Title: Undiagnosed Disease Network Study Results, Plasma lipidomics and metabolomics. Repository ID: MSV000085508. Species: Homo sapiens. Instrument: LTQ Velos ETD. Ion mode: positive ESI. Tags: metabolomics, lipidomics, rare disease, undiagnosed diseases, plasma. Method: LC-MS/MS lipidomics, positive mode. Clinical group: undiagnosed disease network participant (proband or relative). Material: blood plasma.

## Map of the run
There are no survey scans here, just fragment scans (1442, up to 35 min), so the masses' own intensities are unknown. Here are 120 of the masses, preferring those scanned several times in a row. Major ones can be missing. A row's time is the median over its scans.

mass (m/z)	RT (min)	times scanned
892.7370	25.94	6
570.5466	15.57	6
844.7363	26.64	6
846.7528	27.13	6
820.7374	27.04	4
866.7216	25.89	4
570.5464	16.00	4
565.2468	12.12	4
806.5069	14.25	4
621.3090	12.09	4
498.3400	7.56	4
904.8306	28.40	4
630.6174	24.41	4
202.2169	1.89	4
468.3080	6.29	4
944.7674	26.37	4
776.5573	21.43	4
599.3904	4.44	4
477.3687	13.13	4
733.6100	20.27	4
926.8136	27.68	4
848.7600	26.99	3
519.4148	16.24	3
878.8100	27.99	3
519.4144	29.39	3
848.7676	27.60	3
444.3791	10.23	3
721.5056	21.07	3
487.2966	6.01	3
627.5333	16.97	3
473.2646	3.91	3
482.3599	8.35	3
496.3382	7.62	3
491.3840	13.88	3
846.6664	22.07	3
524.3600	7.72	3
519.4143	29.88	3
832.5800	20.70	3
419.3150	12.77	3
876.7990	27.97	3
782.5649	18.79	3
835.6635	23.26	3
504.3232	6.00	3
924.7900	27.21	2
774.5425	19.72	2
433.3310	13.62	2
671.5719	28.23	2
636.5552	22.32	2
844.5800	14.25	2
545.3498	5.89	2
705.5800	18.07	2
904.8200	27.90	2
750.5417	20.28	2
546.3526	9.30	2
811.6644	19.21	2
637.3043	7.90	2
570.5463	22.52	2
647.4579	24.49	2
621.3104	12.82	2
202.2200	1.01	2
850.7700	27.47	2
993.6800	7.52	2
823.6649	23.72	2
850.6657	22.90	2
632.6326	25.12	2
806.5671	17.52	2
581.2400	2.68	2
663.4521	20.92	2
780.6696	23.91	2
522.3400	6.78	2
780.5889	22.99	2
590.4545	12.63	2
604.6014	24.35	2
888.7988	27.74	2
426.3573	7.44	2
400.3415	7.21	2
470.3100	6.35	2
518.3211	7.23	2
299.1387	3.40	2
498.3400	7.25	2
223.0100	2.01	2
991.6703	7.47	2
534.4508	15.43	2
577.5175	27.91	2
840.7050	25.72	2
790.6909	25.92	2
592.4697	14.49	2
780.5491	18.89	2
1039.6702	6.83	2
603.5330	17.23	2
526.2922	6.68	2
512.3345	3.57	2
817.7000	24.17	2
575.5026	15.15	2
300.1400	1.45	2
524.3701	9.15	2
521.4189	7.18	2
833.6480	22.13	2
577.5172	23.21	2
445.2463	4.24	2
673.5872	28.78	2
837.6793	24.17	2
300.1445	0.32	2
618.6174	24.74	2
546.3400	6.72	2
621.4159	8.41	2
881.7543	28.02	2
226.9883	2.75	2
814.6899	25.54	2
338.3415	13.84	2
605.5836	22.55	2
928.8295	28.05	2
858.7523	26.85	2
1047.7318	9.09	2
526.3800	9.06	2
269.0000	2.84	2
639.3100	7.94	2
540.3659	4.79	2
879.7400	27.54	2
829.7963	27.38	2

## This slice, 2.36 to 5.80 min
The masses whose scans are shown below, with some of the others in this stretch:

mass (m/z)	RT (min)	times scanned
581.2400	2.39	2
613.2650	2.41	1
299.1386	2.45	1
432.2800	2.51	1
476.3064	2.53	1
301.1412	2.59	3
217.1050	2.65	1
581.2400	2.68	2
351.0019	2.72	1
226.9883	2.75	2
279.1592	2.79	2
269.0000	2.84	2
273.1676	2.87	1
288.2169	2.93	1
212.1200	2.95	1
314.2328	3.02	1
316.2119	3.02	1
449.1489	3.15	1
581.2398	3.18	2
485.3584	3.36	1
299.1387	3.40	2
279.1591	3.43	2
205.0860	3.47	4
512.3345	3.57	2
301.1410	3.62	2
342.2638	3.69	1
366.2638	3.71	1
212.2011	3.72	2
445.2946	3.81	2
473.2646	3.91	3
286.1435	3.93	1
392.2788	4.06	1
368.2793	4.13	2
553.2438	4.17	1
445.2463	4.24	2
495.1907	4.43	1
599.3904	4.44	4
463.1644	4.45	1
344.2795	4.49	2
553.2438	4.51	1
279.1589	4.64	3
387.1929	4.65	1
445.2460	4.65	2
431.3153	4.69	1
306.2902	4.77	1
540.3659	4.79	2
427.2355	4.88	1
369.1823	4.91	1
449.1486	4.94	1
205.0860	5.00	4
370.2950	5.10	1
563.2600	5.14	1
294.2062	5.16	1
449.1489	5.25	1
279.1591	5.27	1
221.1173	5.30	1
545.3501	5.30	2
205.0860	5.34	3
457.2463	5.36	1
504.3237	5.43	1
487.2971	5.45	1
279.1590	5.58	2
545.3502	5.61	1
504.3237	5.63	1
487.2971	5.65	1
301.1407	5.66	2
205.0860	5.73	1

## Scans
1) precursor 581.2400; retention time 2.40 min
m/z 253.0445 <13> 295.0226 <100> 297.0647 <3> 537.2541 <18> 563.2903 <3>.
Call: Tentative composition C33H33N4O6+. Likely class: Tetrapyrroles and derivatives. This scan alone may not settle the call.
Peaks:
  253.0445 = C10H9N2O6+

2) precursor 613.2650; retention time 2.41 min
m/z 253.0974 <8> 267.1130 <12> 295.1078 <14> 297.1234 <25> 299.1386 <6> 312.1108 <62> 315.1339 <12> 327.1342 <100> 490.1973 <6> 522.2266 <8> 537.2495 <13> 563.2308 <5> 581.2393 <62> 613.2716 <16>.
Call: C34H37N4O7+; most likely C34H36N4O7 as [M+H]+. No structure assigned. Likely class: Tetrapyrroles and derivatives.
Peaks:
  613.2716 = C34H37N4O7+ (precursor)
  581.2393 = C33H33N4O6+ loss of CH4O
  563.2308 = C33H31N4O5+
  537.2495 = C32H33N4O4+ loss of C2H4O3
  490.1973 = C27H28N3O6+
  327.1342 = C18H19N2O4+
  315.1339 = C17H19N2O4+
  312.1108 = C17H16N2O4+•
  299.1386 = C17H19N2O3+
  297.1234 = C17H17N2O3+
  295.1078 = C17H15N2O3+
  267.1130 = C16H15N2O2+
  253.0974 = C15H13N2O2+

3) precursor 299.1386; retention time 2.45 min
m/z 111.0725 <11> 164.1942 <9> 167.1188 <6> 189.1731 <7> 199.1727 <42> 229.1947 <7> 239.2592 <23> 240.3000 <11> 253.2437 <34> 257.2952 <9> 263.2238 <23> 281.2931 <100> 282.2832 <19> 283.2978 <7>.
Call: Tentative composition C17H19N2O3+. This scan alone may not settle the call. Much of the strong signal is not assigned to this ion.

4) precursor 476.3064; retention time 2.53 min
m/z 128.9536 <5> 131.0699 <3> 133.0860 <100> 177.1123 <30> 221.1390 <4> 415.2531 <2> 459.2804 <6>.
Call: [M+NH4]+ of C20H42O11, probably decaethylene glycol, OCCOCCOCCOCCOCCOCCOCCOCCOCCOCCO. Likely class: Organooxygen compounds.
Chance of each structure for C20H42O11 [M+NH4]+:
  decaethylene glycol, OCCOCCOCCOCCOCCOCCOCCOCCOCCOCCO: 0.86
  other: 0.14
Peaks:
  459.2804 = C20H43O11+ loss of NH3
  177.1123 = C8H17O4+
  133.0860 = C6H13O3+

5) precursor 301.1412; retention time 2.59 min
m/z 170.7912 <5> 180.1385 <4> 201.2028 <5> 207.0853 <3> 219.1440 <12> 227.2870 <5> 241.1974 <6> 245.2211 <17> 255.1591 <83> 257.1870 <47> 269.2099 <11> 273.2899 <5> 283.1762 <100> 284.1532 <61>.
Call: Tentative composition C16H22NaO4+. This ion alone may not settle the call. Much of the strong signal is not assigned to this ion.

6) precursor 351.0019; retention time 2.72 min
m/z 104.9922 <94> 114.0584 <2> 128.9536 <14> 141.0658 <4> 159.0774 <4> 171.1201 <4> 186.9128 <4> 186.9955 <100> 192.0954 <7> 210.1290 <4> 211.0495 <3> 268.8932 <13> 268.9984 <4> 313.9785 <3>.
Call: Probably not a sample metabolite as such: salt cluster ion, C8H12O8Na5+.

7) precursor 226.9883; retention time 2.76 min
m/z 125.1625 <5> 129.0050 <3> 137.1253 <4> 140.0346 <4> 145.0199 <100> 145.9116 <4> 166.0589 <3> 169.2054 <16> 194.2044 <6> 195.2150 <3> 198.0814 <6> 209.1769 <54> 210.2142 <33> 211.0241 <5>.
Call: Probably not a sample metabolite as such: salt cluster ion, C4H7O5Na4+. This scan alone may not settle the call.

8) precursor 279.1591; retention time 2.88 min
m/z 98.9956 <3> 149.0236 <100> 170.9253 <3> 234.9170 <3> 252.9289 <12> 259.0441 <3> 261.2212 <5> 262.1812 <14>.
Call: C16H23O4+; most likely C16H22O4 as [M+H]+. No structure assigned. Likely class: Benzene and substituted derivatives. This scan alone may not settle the call.
Peaks:
  149.0236 = C8H5O3+

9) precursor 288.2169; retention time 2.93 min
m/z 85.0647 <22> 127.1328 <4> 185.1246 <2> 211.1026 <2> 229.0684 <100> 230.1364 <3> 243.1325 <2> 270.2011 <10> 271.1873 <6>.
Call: Tentative composition C15H30NO4+. This scan alone may not settle the call. Much of the strong signal is not assigned to this ion.

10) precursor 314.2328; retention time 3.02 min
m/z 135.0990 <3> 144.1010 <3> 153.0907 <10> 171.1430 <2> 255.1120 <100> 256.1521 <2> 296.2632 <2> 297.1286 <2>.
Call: Tentative composition C17H32NO4+. This scan alone may not settle the call. Much of the strong signal is not assigned to this ion.

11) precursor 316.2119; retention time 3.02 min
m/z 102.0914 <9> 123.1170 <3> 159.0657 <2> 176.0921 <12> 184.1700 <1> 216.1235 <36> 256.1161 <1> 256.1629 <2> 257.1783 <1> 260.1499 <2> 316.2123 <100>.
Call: Tentatively COC(=O)CCC(=O)OCCN1C(C)(C)CC(O)CC1(C)C (C16H29NO5, [M+H]+).
Chance of each structure for C16H29NO5 [M+H]+:
  COC(=O)CCC(=O)OCCN1C(C)(C)CC(O)CC1(C)C: 0.63
  C=C(CC(=O)OC)OOCCN1C(C)(C)CC(O)CC1(C)C: 0.06
  COC(=O)CCC(=O)OCCN1C(C)(C)CCC(O)C1(C)C: 0.03
  other: 0.28
Peaks:
  316.2123 = C16H30NO5+ (precursor)
  260.1499 = C12H22NO5+ loss of C4H8
  216.1235 = C10H18NO4+
  176.0921 = C7H14NO4+
  159.0657 = C7H11O4+
  123.1170 = C9H15+
  102.0914 = C5H12NO+

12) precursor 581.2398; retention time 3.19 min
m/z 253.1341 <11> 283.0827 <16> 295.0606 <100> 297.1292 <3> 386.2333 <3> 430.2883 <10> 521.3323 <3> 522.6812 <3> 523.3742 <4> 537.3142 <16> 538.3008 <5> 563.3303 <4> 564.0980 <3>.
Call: Tentative composition C33H33N4O6+. This scan alone may not settle the call.
Peaks:
  283.0827 = C14H11N4O3+
  253.1341 = C16H17N2O+

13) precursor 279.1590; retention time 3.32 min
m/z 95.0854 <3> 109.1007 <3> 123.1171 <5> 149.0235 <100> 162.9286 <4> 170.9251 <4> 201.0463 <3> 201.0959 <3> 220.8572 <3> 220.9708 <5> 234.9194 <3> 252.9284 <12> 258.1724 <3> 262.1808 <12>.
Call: C16H23O4+; most likely C16H22O4 as [M+H]+. No structure assigned. This scan alone may not settle the call.
Chance of each structure for C16H22O4 [M+H]+:
  Dibutyl phthalate, CCCCOC(=O)c1ccccc1C(=O)OCCCC: 0.11
  other: 0.89
Peaks:
  149.0235 = C8H5O3+
  123.1171 = C9H15+

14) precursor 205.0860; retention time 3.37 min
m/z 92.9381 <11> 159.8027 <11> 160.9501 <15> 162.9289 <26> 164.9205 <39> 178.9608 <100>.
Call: Reads as inorganic or metal-containing ion.

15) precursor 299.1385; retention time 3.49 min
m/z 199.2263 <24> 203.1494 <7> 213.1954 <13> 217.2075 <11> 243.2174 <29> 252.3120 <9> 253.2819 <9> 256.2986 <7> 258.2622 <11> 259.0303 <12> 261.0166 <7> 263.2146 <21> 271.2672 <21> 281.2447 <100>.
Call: Tentative composition C17H19N2O3+. This scan alone may not settle the call. Much of the strong signal is not assigned to this ion.

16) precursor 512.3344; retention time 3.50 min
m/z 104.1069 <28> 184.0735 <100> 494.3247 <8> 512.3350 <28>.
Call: Tentatively the lipid LPC 16:0;O (C24H50NO8P, [M+H]+).
Peaks:
  512.3350 = C24H51NO8P+ (precursor)
  494.3247 = C24H49NO7P+ loss of H2O
  184.0735 = C5H15NO4P+
  104.1069 = C5H14NO+

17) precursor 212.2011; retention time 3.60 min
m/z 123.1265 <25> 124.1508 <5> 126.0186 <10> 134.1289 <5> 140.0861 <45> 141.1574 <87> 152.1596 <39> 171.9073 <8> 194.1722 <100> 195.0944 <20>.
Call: Tentative composition C13H26NO+. This scan alone may not settle the call. Much of the strong signal is not assigned to this ion.

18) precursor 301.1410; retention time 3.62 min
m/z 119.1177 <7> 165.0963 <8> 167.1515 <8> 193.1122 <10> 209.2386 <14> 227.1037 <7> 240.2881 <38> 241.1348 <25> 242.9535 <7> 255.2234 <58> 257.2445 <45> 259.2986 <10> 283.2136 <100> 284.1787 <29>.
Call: Tentative composition C16H22NaO4+. This scan alone may not settle the call. Much of the strong signal is not assigned to this ion.

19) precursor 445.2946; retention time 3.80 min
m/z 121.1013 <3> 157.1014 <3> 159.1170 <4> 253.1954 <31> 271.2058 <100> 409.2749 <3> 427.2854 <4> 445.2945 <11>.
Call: C27H41O5+; most likely C27H40O5 as [M+H]+. No structure assigned. Likely class: Steroids and steroid derivatives.
Peaks:
  445.2945 = C27H41O5+ (precursor)
  271.2058 = C19H27O+
  253.1954 = C19H25+

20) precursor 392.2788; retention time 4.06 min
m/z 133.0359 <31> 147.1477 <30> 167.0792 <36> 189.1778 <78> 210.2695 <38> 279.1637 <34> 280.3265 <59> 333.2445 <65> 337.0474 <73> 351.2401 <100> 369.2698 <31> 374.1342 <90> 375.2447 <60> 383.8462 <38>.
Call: Tentative composition C23H38NO4+. Much of the strong signal is not assigned to this ion.

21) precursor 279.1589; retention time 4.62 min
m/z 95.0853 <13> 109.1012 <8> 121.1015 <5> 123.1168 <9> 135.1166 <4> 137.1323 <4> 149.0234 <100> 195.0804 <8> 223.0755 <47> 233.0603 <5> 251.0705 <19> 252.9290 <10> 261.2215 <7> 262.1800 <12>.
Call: C16H23O4+; most likely C16H22O4 as [M+H]+. No structure assigned. Likely class: Benzene and substituted derivatives.
Chance of each structure for C16H22O4 [M+H]+:
  Dibutyl phthalate, CCCCOC(=O)c1ccccc1C(=O)OCCCC: 0.11
  Diisobutyl phthalate, CC(C)COC(=O)c1ccccc1C(=O)OCC(C)C: 0.04
  other: 0.85
Peaks:
  195.0804 = C14H11O+
  149.0234 = C8H5O3+
  137.1323 = C10H17+
  135.1166 = C10H15+
  123.1168 = C9H15+
  121.1015 = C9H13+
  109.1012 = C8H13+
  95.0853 = C7H11+

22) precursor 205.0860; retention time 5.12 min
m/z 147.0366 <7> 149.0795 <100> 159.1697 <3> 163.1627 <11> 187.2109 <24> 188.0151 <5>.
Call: Tentative composition C12H13O3+. This scan alone may not settle the call. Much of the strong signal is not assigned to this ion.

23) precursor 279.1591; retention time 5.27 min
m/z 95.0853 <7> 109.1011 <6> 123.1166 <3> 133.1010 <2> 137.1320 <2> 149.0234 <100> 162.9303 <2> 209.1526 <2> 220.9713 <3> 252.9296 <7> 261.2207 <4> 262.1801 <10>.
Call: C16H23O4+; most likely C16H22O4 as [M+H]+. No structure assigned. Likely class: Benzene and substituted derivatives.
Peaks:
  149.0234 = C8H5O3+
  109.1011 = C8H13+
  95.0853 = C7H11+

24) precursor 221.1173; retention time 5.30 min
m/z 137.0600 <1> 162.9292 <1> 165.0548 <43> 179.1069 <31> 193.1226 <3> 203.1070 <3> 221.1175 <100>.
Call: Composition C13H17O3+; not identified further.
Peaks:
  221.1175 = C13H17O3+ (precursor)
  203.1070 = C13H15O2+ loss of H2O
  193.1226 = C12H17O2+ loss of CO
  179.1069 = C11H15O2+ loss of C2H2O
  165.0548 = C9H9O3+ loss of C4H8

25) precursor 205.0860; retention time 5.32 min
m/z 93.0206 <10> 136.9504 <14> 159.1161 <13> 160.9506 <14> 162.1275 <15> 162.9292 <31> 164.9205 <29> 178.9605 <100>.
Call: Reads as inorganic or metal-containing ion.

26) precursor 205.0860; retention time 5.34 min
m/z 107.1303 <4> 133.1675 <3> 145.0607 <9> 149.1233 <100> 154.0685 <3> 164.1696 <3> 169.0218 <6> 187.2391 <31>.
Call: Tentative composition C12H13O3+. This scan alone may not settle the call. Much of the strong signal is not assigned to this ion.

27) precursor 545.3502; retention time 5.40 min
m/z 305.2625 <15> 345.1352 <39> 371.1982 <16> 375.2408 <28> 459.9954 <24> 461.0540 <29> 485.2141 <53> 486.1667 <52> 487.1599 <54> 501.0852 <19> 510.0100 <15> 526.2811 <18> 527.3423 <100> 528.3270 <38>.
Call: Neutral losses: NH3 to 528.3270, H2O to 527.3423.

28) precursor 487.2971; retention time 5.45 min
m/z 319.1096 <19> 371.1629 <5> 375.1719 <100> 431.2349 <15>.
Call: Tentatively CC(C)(C)c1cc2c(c(C(C)(C)C)c1)OP(=O)(O)Oc1c(cc(C(C)(C)C)cc1C(C)(C)C)C2 (C29H43O4P, [M+H]+). Likely class: Organic phosphoric acids and derivatives.
Chance of each structure for C29H43O4P [M+H]+:
  CC(C)(C)c1cc2c(c(C(C)(C)C)c1)OP(=O)(O)Oc1c(cc(C(C)(C)C)cc1C(C)(C)C)C2: 0.52
  other: 0.48
Peaks:
  431.2349 = C25H36O4P+ loss of C4H8
  375.1719 = C21H28O4P+
  319.1096 = C17H20O4P+

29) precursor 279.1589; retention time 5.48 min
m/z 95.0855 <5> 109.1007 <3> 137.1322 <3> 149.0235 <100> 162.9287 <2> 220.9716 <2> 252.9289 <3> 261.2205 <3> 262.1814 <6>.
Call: Formula C16H22O4, ion [M+H]+. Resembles Dibutyl phthalate (CCCCOC(=O)c1ccccc1C(=O)OCCCC) but not peak for peak; possibly an isomer. Compound class: Benzenoids > Benzene and substituted derivatives.
Peaks:
  149.0235 = C8H5O3+
  137.1322 = C10H17+
  109.1007 = C8H13+
  95.0855 = C7H11+

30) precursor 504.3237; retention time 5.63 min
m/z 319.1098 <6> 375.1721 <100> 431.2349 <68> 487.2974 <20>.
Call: Tentative composition C29H47NO4P+.
Chance of each structure for C29H43O4P [M+NH4]+:
  CC(C)(C)c1cc2c(c(C(C)(C)C)c1)OP(=O)(O)Oc1c(cc(C(C)(C)C)cc1C(C)(C)C)C2: 0.47
  other: 0.53
Peaks:
  487.2974 = C29H44O4P+ loss of NH3
  431.2349 = C25H36O4P+ loss of C4H11N
  375.1721 = C21H28O4P+
  319.1098 = C17H20O4P+

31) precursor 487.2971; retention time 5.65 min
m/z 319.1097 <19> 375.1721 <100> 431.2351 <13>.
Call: Tentatively CC(C)(C)c1cc2c(c(C(C)(C)C)c1)OP(=O)(O)Oc1c(cc(C(C)(C)C)cc1C(C)(C)C)C2 (C29H43O4P, [M+H]+). Likely class: Organic phosphoric acids and derivatives.
Chance of each structure for C29H43O4P [M+H]+:
  CC(C)(C)c1cc2c(c(C(C)(C)C)c1)OP(=O)(O)Oc1c(cc(C(C)(C)C)cc1C(C)(C)C)C2: 0.52
  other: 0.48
Peaks:
  431.2351 = C25H36O4P+ loss of C4H8
  375.1721 = C21H28O4P+
  319.1097 = C17H20O4P+

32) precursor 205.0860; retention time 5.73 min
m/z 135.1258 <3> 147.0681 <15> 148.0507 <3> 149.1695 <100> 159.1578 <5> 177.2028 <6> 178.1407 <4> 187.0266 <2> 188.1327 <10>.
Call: Tentative composition C12H13O3+. This scan alone may not settle the call. Much of the strong signal is not assigned to this ion.

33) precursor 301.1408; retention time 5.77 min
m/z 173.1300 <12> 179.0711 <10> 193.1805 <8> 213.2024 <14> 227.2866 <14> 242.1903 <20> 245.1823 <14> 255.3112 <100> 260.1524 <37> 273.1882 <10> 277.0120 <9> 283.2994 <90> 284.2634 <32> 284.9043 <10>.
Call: Composition C16H22NaO4+; not identified further. This ion alone may not settle the call. Much of the strong signal is not assigned to this ion.

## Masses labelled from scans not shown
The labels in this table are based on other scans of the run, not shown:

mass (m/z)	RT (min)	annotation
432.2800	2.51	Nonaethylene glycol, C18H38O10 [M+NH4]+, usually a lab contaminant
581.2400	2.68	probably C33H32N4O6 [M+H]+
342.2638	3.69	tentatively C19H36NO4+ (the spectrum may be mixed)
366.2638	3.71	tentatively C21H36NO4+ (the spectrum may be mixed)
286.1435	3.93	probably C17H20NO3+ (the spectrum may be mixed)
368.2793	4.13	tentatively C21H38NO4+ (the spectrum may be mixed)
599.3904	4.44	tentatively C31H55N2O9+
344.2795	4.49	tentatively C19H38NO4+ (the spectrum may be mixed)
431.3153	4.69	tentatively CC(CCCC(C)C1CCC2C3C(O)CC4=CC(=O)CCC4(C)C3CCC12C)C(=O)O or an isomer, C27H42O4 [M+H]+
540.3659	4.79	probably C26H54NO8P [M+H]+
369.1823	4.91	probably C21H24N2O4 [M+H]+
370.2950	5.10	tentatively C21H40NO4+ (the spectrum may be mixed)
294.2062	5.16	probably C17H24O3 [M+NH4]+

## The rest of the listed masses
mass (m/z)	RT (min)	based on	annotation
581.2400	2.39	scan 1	tentatively C33H33N4O6+
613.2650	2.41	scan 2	probably C34H36N4O7 [M+H]+
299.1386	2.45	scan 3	tentatively C17H19N2O3+ (the spectrum may be mixed)
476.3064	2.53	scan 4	likely decaethylene glycol, C20H42O11 [M+NH4]+, usually a lab contaminant
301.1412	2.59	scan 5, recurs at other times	tentatively C16H22NaO4+ (the spectrum may be mixed) (perhaps background, or a peak's tail)
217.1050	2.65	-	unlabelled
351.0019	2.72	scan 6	probably a salt cluster ion
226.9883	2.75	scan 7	probably a salt cluster ion
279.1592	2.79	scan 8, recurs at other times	probably C16H22O4 [M+H]+ (perhaps background, or a peak's tail)
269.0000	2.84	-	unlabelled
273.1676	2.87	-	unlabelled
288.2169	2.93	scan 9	tentatively C15H30NO4+ (the spectrum may be mixed)
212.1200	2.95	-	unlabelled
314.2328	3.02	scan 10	tentatively C17H32NO4+ (the spectrum may be mixed)
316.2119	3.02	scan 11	tentatively COC(=O)CCC(=O)OCCN1C(C)(C)CC(O)CC1(C)C, C16H29NO5 [M+H]+, usually a lab contaminant
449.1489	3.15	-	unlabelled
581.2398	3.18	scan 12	tentatively C33H33N4O6+
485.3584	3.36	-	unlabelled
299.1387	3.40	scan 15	tentatively C17H19N2O3+ (the spectrum may be mixed)
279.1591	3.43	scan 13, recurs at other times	probably C16H22O4 [M+H]+ (perhaps background, or a peak's tail)
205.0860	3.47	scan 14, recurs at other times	probably an inorganic or metal-containing ion (perhaps background, or a peak's tail)
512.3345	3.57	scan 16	tentatively LPC 16:0;O, C24H50NO8P [M+H]+
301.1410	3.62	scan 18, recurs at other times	tentatively C16H22NaO4+ (the spectrum may be mixed) (perhaps background, or a peak's tail)
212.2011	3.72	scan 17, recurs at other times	tentatively C13H26NO+ (the spectrum may be mixed) (perhaps background, or a peak's tail)
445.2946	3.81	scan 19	probably C27H40O5 [M+H]+
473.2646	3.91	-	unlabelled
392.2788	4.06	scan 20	tentatively C23H38NO4+ (the spectrum may be mixed)
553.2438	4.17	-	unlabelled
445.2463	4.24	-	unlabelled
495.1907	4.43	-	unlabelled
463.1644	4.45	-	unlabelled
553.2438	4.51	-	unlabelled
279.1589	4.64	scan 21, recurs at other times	probably C16H22O4 [M+H]+ (perhaps background, or a peak's tail)
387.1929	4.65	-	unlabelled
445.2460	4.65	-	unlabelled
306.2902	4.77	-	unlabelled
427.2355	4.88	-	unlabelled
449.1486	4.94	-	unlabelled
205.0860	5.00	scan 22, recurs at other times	tentatively C12H13O3+ (the spectrum may be mixed) (perhaps background, or a peak's tail)
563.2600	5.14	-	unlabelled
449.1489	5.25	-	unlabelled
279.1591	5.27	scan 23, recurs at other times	probably C16H22O4 [M+H]+ (perhaps background, or a peak's tail)
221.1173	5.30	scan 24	C13H17O3+
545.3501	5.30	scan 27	unlabelled
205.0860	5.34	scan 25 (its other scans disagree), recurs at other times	probably an inorganic or metal-containing ion (perhaps background, or a peak's tail)
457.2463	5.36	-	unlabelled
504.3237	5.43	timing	probably [M+NH4]+ of the molecule that gives 487.2971 (C29H43O4P), usually a lab contaminant
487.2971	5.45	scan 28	tentatively CC(C)(C)c1cc2c(c(C(C)(C)C)c1)OP(=O)(O)Oc1c(cc(C(C)(C)C)cc1C(C)(C)C)C2, C29H43O4P [M+H]+, usually a lab contaminant
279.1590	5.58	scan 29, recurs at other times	tentatively Dibutyl phthalate or an isomer, C16H22O4 [M+H]+, usually a lab contaminant (perhaps background, or a peak's tail)
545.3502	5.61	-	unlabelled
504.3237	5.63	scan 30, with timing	probably [M+NH4]+ of the molecule that gives 487.2971 (C29H43O4P), usually a lab contaminant
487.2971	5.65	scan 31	tentatively CC(C)(C)c1cc2c(c(C(C)(C)C)c1)OP(=O)(O)Oc1c(cc(C(C)(C)C)cc1C(C)(C)C)C2, C29H43O4P [M+H]+, usually a lab contaminant
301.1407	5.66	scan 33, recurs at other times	probably C16H22NaO4+ (the spectrum may be mixed) (perhaps background, or a peak's tail)
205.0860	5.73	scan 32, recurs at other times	tentatively C12H13O3+ (the spectrum may be mixed) (perhaps background, or a peak's tail)

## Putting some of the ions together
- At 5.45 min, 2 masses probably come from one molecule, tentatively CC(C)(C)c1cc2c(c(C(C)(C)C)c1)OP(=O)(O)Oc1c(cc(C(C)(C)C)cc1C(C)(C)C)C2 (C29H43O4P), usually a lab contaminant: 487.2971 [M+H]+ and 504.3237 [M+NH4]+.
- At 5.65 min, 2 masses probably come from one molecule, tentatively CC(C)(C)c1cc2c(c(C(C)(C)C)c1)OP(=O)(O)Oc1c(cc(C(C)(C)C)cc1C(C)(C)C)C2 (C29H43O4P), usually a lab contaminant: 487.2971 [M+H]+ and 504.3237 [M+NH4]+.